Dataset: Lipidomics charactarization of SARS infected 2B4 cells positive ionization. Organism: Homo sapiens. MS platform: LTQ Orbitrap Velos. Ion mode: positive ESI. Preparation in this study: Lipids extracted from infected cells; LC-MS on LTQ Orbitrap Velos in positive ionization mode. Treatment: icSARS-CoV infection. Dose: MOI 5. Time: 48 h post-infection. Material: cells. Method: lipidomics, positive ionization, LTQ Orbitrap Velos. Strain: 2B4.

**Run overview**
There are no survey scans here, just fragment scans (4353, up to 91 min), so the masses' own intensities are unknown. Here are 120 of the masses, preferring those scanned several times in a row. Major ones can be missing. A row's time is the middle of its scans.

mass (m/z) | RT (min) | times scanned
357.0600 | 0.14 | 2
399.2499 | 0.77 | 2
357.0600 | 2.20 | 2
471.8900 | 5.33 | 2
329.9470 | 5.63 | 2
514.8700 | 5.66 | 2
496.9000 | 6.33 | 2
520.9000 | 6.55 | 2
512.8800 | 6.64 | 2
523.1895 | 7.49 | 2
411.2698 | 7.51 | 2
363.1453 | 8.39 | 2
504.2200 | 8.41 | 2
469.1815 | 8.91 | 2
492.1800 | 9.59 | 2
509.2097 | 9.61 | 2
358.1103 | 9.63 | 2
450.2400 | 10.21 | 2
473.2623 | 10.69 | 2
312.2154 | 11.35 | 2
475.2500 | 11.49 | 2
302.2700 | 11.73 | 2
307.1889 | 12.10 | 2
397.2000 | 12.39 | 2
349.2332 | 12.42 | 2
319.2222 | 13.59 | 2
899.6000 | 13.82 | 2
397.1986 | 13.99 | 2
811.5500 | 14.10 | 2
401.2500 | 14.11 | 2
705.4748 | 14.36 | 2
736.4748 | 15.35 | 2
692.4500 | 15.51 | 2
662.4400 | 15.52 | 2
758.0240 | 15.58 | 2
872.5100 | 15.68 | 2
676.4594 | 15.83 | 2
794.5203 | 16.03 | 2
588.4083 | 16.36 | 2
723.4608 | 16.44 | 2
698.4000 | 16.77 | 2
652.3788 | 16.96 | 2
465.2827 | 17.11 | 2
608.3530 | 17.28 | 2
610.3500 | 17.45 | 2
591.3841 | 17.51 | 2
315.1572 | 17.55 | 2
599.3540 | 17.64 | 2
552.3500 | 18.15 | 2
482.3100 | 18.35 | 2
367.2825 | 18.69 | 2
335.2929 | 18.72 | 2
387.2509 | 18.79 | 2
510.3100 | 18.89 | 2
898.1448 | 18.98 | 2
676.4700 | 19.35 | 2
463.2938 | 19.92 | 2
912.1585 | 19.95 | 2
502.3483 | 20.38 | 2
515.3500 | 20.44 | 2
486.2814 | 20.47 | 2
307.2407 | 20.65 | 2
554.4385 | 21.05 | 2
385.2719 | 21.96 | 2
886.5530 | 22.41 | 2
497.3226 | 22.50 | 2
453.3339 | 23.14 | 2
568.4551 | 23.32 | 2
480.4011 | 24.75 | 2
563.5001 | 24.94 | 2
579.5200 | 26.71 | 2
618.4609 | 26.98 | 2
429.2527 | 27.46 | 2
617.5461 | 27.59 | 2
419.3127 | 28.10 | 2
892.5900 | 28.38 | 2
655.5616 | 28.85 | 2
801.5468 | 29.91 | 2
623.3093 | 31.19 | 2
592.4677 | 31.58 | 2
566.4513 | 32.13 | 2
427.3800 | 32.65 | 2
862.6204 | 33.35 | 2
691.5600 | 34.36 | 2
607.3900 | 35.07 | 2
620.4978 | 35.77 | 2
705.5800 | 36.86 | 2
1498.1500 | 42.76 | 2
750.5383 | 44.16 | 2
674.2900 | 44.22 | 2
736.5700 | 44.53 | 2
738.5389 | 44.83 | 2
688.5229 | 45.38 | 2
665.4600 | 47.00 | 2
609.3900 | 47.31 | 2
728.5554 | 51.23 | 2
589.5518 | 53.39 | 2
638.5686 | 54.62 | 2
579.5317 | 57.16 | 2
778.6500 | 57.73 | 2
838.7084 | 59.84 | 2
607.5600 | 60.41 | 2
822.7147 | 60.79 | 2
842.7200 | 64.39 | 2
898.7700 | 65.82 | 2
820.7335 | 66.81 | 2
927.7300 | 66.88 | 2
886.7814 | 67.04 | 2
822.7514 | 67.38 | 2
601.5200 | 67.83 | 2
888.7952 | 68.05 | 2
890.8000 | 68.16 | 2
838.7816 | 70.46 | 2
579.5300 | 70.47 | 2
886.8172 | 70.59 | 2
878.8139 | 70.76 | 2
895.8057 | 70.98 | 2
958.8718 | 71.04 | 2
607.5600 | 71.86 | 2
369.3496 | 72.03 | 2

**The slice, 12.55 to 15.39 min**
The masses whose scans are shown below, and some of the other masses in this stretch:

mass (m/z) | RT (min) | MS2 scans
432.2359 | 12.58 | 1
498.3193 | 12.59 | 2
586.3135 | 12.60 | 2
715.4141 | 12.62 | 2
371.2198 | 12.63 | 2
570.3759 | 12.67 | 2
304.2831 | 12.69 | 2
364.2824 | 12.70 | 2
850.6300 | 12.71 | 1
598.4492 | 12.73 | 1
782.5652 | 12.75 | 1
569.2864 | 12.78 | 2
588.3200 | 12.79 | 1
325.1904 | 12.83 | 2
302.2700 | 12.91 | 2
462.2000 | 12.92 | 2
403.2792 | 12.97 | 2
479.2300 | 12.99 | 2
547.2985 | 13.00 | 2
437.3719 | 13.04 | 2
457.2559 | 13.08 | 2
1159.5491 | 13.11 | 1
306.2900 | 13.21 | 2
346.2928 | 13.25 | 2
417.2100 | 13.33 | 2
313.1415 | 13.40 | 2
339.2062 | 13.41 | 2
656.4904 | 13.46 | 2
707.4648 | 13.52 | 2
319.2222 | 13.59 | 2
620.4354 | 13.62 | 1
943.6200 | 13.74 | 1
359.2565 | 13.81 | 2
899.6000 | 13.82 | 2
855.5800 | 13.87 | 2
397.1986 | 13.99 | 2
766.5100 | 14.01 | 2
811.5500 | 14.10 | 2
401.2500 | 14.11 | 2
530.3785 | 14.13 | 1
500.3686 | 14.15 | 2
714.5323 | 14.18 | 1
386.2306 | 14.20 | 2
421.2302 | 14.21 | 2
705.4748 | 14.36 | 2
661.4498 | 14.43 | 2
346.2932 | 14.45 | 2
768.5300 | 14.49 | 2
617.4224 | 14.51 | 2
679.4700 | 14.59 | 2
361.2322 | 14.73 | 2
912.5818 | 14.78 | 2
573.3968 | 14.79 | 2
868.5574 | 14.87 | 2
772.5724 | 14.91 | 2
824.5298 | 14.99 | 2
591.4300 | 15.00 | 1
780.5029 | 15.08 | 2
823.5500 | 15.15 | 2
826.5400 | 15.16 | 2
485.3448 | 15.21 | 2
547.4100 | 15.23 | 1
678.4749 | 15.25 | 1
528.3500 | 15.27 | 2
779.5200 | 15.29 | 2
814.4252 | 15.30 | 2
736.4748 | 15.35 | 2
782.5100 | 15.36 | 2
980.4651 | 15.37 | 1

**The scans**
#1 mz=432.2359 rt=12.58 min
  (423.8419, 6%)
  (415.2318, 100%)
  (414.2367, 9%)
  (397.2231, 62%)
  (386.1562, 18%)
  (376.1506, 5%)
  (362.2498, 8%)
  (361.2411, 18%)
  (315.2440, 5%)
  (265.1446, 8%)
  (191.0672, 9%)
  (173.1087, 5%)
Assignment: Tentative composition C24H34NO6+. This scan alone may not settle the call.
Peak assignments:
415.2318: C24H33NO5+•
397.2231: C24H31NO4+•

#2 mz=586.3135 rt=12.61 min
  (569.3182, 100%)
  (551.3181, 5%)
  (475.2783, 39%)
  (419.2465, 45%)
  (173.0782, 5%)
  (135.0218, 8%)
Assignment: Ion formula C36H44NO6+; adduct and structure open. This scan alone may not settle the call.

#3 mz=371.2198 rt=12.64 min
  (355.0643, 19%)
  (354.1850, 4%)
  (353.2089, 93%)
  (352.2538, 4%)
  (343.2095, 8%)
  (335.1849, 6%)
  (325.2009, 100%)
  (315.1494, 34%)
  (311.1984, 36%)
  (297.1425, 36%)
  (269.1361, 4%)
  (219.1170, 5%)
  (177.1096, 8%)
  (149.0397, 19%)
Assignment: Tentative composition C23H31O4+. Much of the strong signal is not assigned to this ion.

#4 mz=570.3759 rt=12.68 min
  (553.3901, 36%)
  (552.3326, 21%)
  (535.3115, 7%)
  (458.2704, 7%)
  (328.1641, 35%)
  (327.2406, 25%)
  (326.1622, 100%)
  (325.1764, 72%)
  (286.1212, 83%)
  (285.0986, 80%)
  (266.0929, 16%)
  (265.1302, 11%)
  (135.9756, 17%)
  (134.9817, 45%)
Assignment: Tentative composition C34H52NO6+. Another ion of the same compound would help confirm this.

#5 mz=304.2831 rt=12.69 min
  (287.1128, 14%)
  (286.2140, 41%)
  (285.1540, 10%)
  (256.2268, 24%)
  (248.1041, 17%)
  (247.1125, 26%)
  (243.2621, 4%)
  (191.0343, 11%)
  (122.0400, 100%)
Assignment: Tentative composition C17H38NO3+. Much of the strong signal is not assigned to this ion.

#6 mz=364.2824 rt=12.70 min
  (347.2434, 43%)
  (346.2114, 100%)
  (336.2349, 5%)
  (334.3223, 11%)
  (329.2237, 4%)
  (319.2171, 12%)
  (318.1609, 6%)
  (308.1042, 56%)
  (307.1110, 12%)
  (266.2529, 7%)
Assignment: Tentative composition C22H38NO3+. Much of the strong signal is not assigned to this ion.

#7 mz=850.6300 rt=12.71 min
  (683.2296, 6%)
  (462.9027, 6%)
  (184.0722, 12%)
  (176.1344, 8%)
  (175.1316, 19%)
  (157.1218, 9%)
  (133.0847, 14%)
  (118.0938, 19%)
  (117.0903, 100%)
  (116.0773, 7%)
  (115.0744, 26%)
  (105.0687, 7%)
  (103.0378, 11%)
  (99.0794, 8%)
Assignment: Tentative composition C42H90NO15+. What was isolated is the M+2 isotope of that ion.

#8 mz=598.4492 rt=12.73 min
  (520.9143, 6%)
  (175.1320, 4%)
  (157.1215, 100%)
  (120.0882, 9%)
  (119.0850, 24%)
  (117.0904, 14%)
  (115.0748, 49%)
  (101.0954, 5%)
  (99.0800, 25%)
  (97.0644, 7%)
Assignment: Likely formula C30H60O10 ([M+NH4]+, ion C30H64NO10+). Class: Organooxygen compounds.
Peak assignments:
175.1320: C9H19O3+
157.1215: C9H17O2+
119.0850: C9H11+
117.0904: C6H13O2+
115.0748: C6H11O2+
101.0954: C6H13O+
99.0800: C6H11O+
97.0644: C6H9O+
Candidates for C30H60O10 [M+NH4]+, with the chance of each:
C=CCOCC(C)OCC(C)OCC(C)OCC(C)OCC(C)OCC(C)OCC(C)OCC(C)OCC(C)O (in silico) 0.16
C=CCOC(C)COC(C)COC(C)COC(C)COC(C)COC(C)COC(C)COC(C)COC(C)CO (in silico) 0.04
1,5,9,13,17,21,25,29,33,37-decaoxacyclotetracontane, C1COCCCOCCCOCCCOCCCOCCCOCCCOCCCOCCCOCCCOC1 0.03
other 0.77

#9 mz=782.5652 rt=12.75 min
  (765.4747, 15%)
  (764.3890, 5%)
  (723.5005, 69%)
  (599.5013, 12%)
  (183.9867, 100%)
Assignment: Ion formula C44H81NO8P+; adduct and structure open. This scan alone may not settle the call.

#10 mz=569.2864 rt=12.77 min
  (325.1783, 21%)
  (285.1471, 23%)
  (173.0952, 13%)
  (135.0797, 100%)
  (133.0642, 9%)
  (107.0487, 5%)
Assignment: Tentatively CC(C)(c1ccc(O)cc1)c1ccc(OCC(O)COc2ccc(C(C)(C)c3ccc(OCC4CO4)cc3)cc2)cc1 or a related isomer (C36H40O6, [M+H]+). Class: Benzene and substituted derivatives.
Peak assignments:
325.1783: C21H25O3+
285.1471: C18H21O3+
173.0952: C12H13O+
135.0797: C9H11O+
133.0642: C9H9O+
107.0487: C7H7O+

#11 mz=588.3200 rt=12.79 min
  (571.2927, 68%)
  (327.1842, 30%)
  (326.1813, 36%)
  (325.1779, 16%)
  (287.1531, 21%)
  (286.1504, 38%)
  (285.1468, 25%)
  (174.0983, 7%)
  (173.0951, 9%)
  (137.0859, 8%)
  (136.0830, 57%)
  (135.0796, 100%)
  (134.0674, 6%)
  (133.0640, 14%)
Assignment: Neutral losses: NH3 to 571.2927. Low-mass fragments fit 135.0796 C9H11O+. No formula scored well. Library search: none.

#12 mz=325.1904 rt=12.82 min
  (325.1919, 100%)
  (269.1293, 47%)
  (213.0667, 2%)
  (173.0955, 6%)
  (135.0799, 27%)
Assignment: Neutral losses: C4H8 to 269.1293. Low-mass fragments fit 135.0799 C9H11O+. Candidate ion formulas, none certain: C18H30O3P+, score 0.18. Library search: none.

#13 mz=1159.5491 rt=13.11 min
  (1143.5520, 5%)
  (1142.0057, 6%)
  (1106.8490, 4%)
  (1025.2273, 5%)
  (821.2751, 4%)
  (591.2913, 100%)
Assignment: Tentative composition C72H80NaO12+. Another ion of the same compound would help confirm this. Much of the strong signal is not assigned to this ion.

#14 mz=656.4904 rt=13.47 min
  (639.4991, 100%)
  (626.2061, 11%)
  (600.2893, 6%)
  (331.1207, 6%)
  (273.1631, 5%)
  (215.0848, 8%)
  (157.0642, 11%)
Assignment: Tentative composition C33H70NO11+. This scan alone may not settle the call. Much of the strong signal is not assigned to this ion.

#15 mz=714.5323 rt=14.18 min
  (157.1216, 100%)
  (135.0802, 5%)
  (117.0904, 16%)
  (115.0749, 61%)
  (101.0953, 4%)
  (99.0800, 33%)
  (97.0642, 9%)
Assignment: Tentative composition C36H76NO12+.
Peak assignments:
157.1216: C9H17O2+
135.0802: C9H11O+
117.0904: C6H13O2+
115.0749: C6H11O2+
101.0953: C6H13O+
99.0800: C6H11O+
97.0642: C6H9O+
Candidates for C36H72O12 [M+NH4]+, with the chance of each:
C=CCOCC(C)OCC(C)OCC(C)OCC(C)OCC(C)OCC(C)OCC(C)OCC(C)OCC(C)OCC(C)OCC(C)O (in silico) 0.17
other 0.83

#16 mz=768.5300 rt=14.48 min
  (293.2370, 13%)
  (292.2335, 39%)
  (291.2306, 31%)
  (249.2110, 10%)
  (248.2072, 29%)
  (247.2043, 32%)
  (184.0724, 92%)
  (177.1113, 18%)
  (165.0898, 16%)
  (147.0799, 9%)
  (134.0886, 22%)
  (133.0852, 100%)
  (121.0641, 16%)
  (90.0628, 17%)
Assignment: Low-mass fragments fit 133.0852 C6H13O3+, 121.0641 C8H9O+. Commonly read as 133.0852 (polyethylene glycol unit), though other structures fit. No formula scored well. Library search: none.

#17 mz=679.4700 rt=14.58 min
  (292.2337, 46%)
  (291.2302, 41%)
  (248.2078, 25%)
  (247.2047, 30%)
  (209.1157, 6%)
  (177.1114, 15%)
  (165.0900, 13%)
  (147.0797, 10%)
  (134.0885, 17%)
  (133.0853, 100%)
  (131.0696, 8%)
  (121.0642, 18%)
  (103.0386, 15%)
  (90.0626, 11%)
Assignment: Low-mass fragments fit 133.0853 C6H13O3+, 131.0696 C6H11O3+, 121.0642 C8H9O+, 103.0386 C4H7O3+. Commonly read as 133.0853 (polyethylene glycol unit), though other structures fit. No formula scored well. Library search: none.

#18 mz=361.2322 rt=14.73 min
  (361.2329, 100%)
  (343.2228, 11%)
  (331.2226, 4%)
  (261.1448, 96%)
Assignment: Neutral losses: H2O to 343.2228. Candidate ion formulas, none certain: C20H34NaO4+, score 0.68. If right, neutral C20H34O4, [M+Na]+. If C20H34NaO4+: fragments: 343.2228 C20H32NaO3+, 331.2226 C19H32NaO3+, 261.1448 C14H22NaO3+. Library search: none.

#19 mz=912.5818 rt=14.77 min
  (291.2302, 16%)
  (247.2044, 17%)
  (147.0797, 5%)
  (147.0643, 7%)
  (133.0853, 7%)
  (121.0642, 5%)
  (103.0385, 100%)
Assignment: Likely formula C45H82O17 ([M+NH4]+, ion C45H86NO17+).
Peak assignments:
291.2302: C19H31O2+
247.2044: C17H27O+
147.0797: C10H11O+
147.0643: C6H11O4+
133.0853: C6H13O3+
121.0642: C8H9O+
103.0385: C4H7O3+
Candidates for C45H82O17 [M+NH4]+, with the chance of each:
CCCCCCCCCc1ccc(OCCOCCOCCOCCOCCOCCOCCOCCOCCOCCOCCOCCOCCOCCOCC(=O)O)cc1 (in silico) 0.19
CCC(C)CCC(CC)c1ccc(OCCOCCOCCOCCOCCOCCOCCOCCOCCOCCOCCOCCOCCOCCOCC(=O)O)cc1 0.05
other 0.76

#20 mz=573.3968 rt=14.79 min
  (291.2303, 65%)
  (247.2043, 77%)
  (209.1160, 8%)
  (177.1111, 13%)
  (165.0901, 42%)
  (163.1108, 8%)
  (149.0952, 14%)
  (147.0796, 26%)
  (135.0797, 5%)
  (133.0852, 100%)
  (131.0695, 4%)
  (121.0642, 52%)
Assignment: [M+H]+ of C31H56O9; best candidate, uncertain: CCCCCCCCCc1ccc(OCCOCCOCCOCCOCCOCCOCCOCCO)cc1. Class: Phenol ethers.
Peak assignments:
291.2303: C19H31O2+
247.2043: C17H27O+
209.1160: C12H17O3+
165.0901: C10H13O2+
163.1108: C11H15O+
149.0952: C10H13O+
147.0796: C10H11O+
135.0797: C9H11O+
131.0695: C6H11O3+
121.0642: C8H9O+
Candidates for C31H56O9 [M+H]+, with the chance of each:
CCCCCCCCCc1ccc(OCCOCCOCCOCCOCCOCCOCCOCCO)cc1 0.54
CCCCCCC(C)(C)c1ccc(OCCOCCOCCOCCOCCOCCOCCOCCO)cc1 0.03
CCC(C)CCC(CC)c1ccc(OCCOCCOCCOCCOCCOCCOCCOCCO)cc1 0.03
other 0.40

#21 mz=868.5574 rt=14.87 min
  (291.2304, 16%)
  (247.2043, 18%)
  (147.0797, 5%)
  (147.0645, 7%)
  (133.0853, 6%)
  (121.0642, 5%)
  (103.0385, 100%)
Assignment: Likely CCCCCCCCCc1ccc(OCCOCCOCCOCCOCCOCCOCCOCCOCCOCCOCCOCCOCCOCC(=O)O)cc1 (C43H78O16, [M+NH4]+).
Peak assignments:
291.2304: C19H31O2+
247.2043: C17H27O+
147.0797: C10H11O+
147.0645: C6H11O4+
133.0853: C6H13O3+
121.0642: C8H9O+
103.0385: C4H7O3+
Candidates for C43H78O16 [M+NH4]+, with the chance of each:
CCCCCCCCCc1ccc(OCCOCCOCCOCCOCCOCCOCCOCCOCCOCCOCCOCCOCCOCC(=O)O)cc1 0.75
CCC(C)CCC(CC)c1ccc(OCCOCCOCCOCCOCCOCCOCCOCCOCCOCCOCCOCCOCCOCC(=O)O)cc1 0.05
other 0.20

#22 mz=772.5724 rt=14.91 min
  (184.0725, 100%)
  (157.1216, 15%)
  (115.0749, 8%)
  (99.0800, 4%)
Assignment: Low-mass fragments fit 157.1216 C9H17O2+, 115.0749 C6H11O2+. No formula scored well. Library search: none.

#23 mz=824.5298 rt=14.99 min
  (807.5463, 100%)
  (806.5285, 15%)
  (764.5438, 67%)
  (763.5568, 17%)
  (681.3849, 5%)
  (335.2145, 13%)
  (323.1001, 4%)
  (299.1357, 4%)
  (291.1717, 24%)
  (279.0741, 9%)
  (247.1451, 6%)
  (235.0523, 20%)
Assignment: Ion formula C41H78NO15+; adduct and structure open. This scan alone may not settle the call. Much of the strong signal is not assigned to this ion.

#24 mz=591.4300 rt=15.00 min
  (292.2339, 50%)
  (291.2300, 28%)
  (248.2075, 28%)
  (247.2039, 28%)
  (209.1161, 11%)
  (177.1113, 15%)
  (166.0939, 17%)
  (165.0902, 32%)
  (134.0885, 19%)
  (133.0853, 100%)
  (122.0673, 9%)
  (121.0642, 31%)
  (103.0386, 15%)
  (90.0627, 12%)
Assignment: Low-mass fragments fit 133.0853 C6H13O3+, 121.0642 C8H9O+, 103.0386 C4H7O3+. Commonly read as 133.0853 (polyethylene glycol unit), though other structures fit. No formula scored well. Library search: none.

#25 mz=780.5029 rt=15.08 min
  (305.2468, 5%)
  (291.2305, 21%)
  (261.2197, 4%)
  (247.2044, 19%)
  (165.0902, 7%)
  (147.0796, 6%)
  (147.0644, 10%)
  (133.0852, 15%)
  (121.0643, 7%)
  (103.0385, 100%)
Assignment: Low-mass fragments fit 133.0852 C6H13O3+, 121.0643 C8H9O+, 103.0385 C4H7O3+. No formula scored well. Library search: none.

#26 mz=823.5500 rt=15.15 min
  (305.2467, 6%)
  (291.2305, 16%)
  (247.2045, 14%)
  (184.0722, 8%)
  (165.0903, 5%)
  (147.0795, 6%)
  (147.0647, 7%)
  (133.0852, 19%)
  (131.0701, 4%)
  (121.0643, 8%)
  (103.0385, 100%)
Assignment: Low-mass fragments fit 133.0852 C6H13O3+, 121.0643 C8H9O+, 103.0385 C4H7O3+. Commonly read as 133.0852 (polyethylene glycol unit), though other structures fit. No formula scored well. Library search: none.

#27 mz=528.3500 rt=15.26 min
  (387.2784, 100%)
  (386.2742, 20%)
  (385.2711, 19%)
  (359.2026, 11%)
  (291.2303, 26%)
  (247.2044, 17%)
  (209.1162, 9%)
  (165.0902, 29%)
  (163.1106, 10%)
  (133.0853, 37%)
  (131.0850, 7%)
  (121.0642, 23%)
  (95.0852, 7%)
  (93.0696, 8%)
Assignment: Low-mass fragments fit 133.0853 C6H13O3+, 131.0850 C10H11+, 121.0642 C8H9O+, 95.0852 C7H11+, 93.0696 C7H9+. Commonly read as 133.0853 (polyethylene glycol unit), though other structures fit. No formula scored well. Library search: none.

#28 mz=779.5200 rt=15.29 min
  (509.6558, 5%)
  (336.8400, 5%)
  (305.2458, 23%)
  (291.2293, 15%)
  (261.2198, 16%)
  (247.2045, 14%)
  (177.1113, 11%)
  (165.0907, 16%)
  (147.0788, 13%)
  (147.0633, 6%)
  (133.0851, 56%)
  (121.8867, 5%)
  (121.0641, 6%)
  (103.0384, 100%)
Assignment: Low-mass fragments fit 165.0907 C10H13O2+, 133.0851 C6H13O3+, 121.0641 C8H9O+, 103.0384 C4H7O3+. Commonly read as 133.0851 (polyethylene glycol unit), though other structures fit. No formula scored well. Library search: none.

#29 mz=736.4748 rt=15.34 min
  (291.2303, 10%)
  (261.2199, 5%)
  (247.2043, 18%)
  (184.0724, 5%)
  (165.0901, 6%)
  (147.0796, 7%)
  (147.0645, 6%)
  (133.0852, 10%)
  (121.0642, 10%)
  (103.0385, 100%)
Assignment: Candidate ion formulas, none certain: C44H66NO8+, score 0.57. If right, neutral C44H65NO8, [M+H]+. If C44H66NO8+: assigned product ions: 291.2303 C19H31O2+, 261.2199 C18H29O+, 247.2043 C17H27O+, 165.0901 C10H13O2+, 147.0796 C10H11O+, 147.0645 C6H11O4+, 121.0642 C8H9O+, 103.0385 C4H7O3+. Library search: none.

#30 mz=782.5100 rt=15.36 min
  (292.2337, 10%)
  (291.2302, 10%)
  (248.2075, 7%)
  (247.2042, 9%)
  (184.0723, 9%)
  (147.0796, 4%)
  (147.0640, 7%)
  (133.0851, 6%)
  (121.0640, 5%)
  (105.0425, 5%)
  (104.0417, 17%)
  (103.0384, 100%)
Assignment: Low-mass fragments fit 133.0851 C6H13O3+, 103.0384 C4H7O3+. No formula scored well. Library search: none.

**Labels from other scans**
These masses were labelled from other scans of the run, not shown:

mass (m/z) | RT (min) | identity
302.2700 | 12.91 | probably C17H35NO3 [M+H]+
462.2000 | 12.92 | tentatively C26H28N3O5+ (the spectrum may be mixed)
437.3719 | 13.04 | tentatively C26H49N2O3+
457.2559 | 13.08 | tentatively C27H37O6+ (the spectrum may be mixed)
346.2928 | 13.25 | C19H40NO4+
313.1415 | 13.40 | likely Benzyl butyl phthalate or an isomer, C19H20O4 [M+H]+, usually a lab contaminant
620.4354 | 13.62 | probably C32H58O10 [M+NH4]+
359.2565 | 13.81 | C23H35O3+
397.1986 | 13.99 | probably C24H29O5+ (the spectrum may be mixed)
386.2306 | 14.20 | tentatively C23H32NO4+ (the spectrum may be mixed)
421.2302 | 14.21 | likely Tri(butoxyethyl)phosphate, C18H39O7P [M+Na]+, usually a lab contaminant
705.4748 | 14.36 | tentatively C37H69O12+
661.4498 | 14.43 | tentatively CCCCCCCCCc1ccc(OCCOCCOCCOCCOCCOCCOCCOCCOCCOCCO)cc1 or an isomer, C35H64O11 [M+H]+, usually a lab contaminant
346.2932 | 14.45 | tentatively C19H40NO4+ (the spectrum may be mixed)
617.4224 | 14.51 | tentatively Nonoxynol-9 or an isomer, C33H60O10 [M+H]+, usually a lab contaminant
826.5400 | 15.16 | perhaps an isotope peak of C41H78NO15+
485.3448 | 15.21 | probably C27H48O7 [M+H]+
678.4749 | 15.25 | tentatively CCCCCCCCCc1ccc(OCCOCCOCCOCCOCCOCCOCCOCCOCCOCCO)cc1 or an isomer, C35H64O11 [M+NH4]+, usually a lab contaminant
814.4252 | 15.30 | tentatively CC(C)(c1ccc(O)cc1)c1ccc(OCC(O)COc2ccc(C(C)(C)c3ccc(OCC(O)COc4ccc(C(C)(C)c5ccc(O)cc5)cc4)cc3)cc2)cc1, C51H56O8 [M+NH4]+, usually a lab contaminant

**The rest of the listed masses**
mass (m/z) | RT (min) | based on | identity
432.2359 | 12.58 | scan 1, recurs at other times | tentatively C24H34NO6+ (perhaps background, or a peak's tail)
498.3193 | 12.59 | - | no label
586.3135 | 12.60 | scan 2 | probably C36H44NO6+
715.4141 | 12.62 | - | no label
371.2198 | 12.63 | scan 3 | tentatively C23H31O4+ (the spectrum may be mixed)
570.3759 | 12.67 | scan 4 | tentatively C34H52NO6+
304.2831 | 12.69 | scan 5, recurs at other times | tentatively C17H38NO3+ (the spectrum may be mixed) (perhaps background, or a peak's tail)
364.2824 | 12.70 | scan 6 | tentatively C22H38NO3+ (the spectrum may be mixed)
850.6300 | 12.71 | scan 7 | perhaps an isotope peak of C42H90NO15+
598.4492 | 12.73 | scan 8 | probably C30H60O10 [M+NH4]+
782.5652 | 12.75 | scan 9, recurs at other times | probably C44H81NO8P+ (perhaps background, or a peak's tail)
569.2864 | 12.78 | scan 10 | tentatively CC(C)(c1ccc(O)cc1)c1ccc(OCC(O)COc2ccc(C(C)(C)c3ccc(OCC4CO4)cc3)cc2)cc1 or an isomer, C36H40O6 [M+H]+, usually a lab contaminant
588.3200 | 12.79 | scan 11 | no label
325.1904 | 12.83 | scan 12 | no label
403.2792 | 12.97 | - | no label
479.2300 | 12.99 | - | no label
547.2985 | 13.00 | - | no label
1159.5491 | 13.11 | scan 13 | tentatively C72H80NaO12+ (the spectrum may be mixed)
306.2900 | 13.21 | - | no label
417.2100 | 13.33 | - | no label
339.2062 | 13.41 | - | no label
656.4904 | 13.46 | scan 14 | tentatively C33H70NO11+ (the spectrum may be mixed)
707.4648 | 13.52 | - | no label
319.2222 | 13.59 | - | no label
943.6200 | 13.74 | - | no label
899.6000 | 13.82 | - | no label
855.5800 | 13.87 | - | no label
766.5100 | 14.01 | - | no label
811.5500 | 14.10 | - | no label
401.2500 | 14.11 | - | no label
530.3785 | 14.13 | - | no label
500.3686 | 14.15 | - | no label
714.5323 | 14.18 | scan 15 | tentatively C36H76NO12+
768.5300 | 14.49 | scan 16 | no label
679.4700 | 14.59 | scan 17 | no label
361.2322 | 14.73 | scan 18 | no label
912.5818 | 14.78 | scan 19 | probably C45H82O17 [M+NH4]+, in a PEG-type series, so probably a contaminant
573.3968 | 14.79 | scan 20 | tentatively CCCCCCCCCc1ccc(OCCOCCOCCOCCOCCOCCOCCOCCO)cc1, C31H56O9 [M+H]+, usually a lab contaminant
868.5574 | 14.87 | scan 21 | likely CCCCCCCCCc1ccc(OCCOCCOCCOCCOCCOCCOCCOCCOCCOCCOCCOCCOCCOCC(=O)O)cc1, C43H78O16 [M+NH4]+, usually a lab contaminant
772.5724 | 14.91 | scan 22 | no label
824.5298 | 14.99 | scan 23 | probably C41H78NO15+ (the spectrum may be mixed), in a PEG-type series, so probably a contaminant
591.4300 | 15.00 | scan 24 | no label
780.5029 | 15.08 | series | probably a PEG-type polymer or detergent, one of a series 44.026 Da apart in neutral mass
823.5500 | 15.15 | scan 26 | no label
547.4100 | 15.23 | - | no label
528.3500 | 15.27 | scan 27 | no label
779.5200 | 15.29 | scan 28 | no label
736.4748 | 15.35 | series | probably a PEG-type polymer or detergent, one of a series 44.026 Da apart in neutral mass
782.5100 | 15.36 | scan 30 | no label
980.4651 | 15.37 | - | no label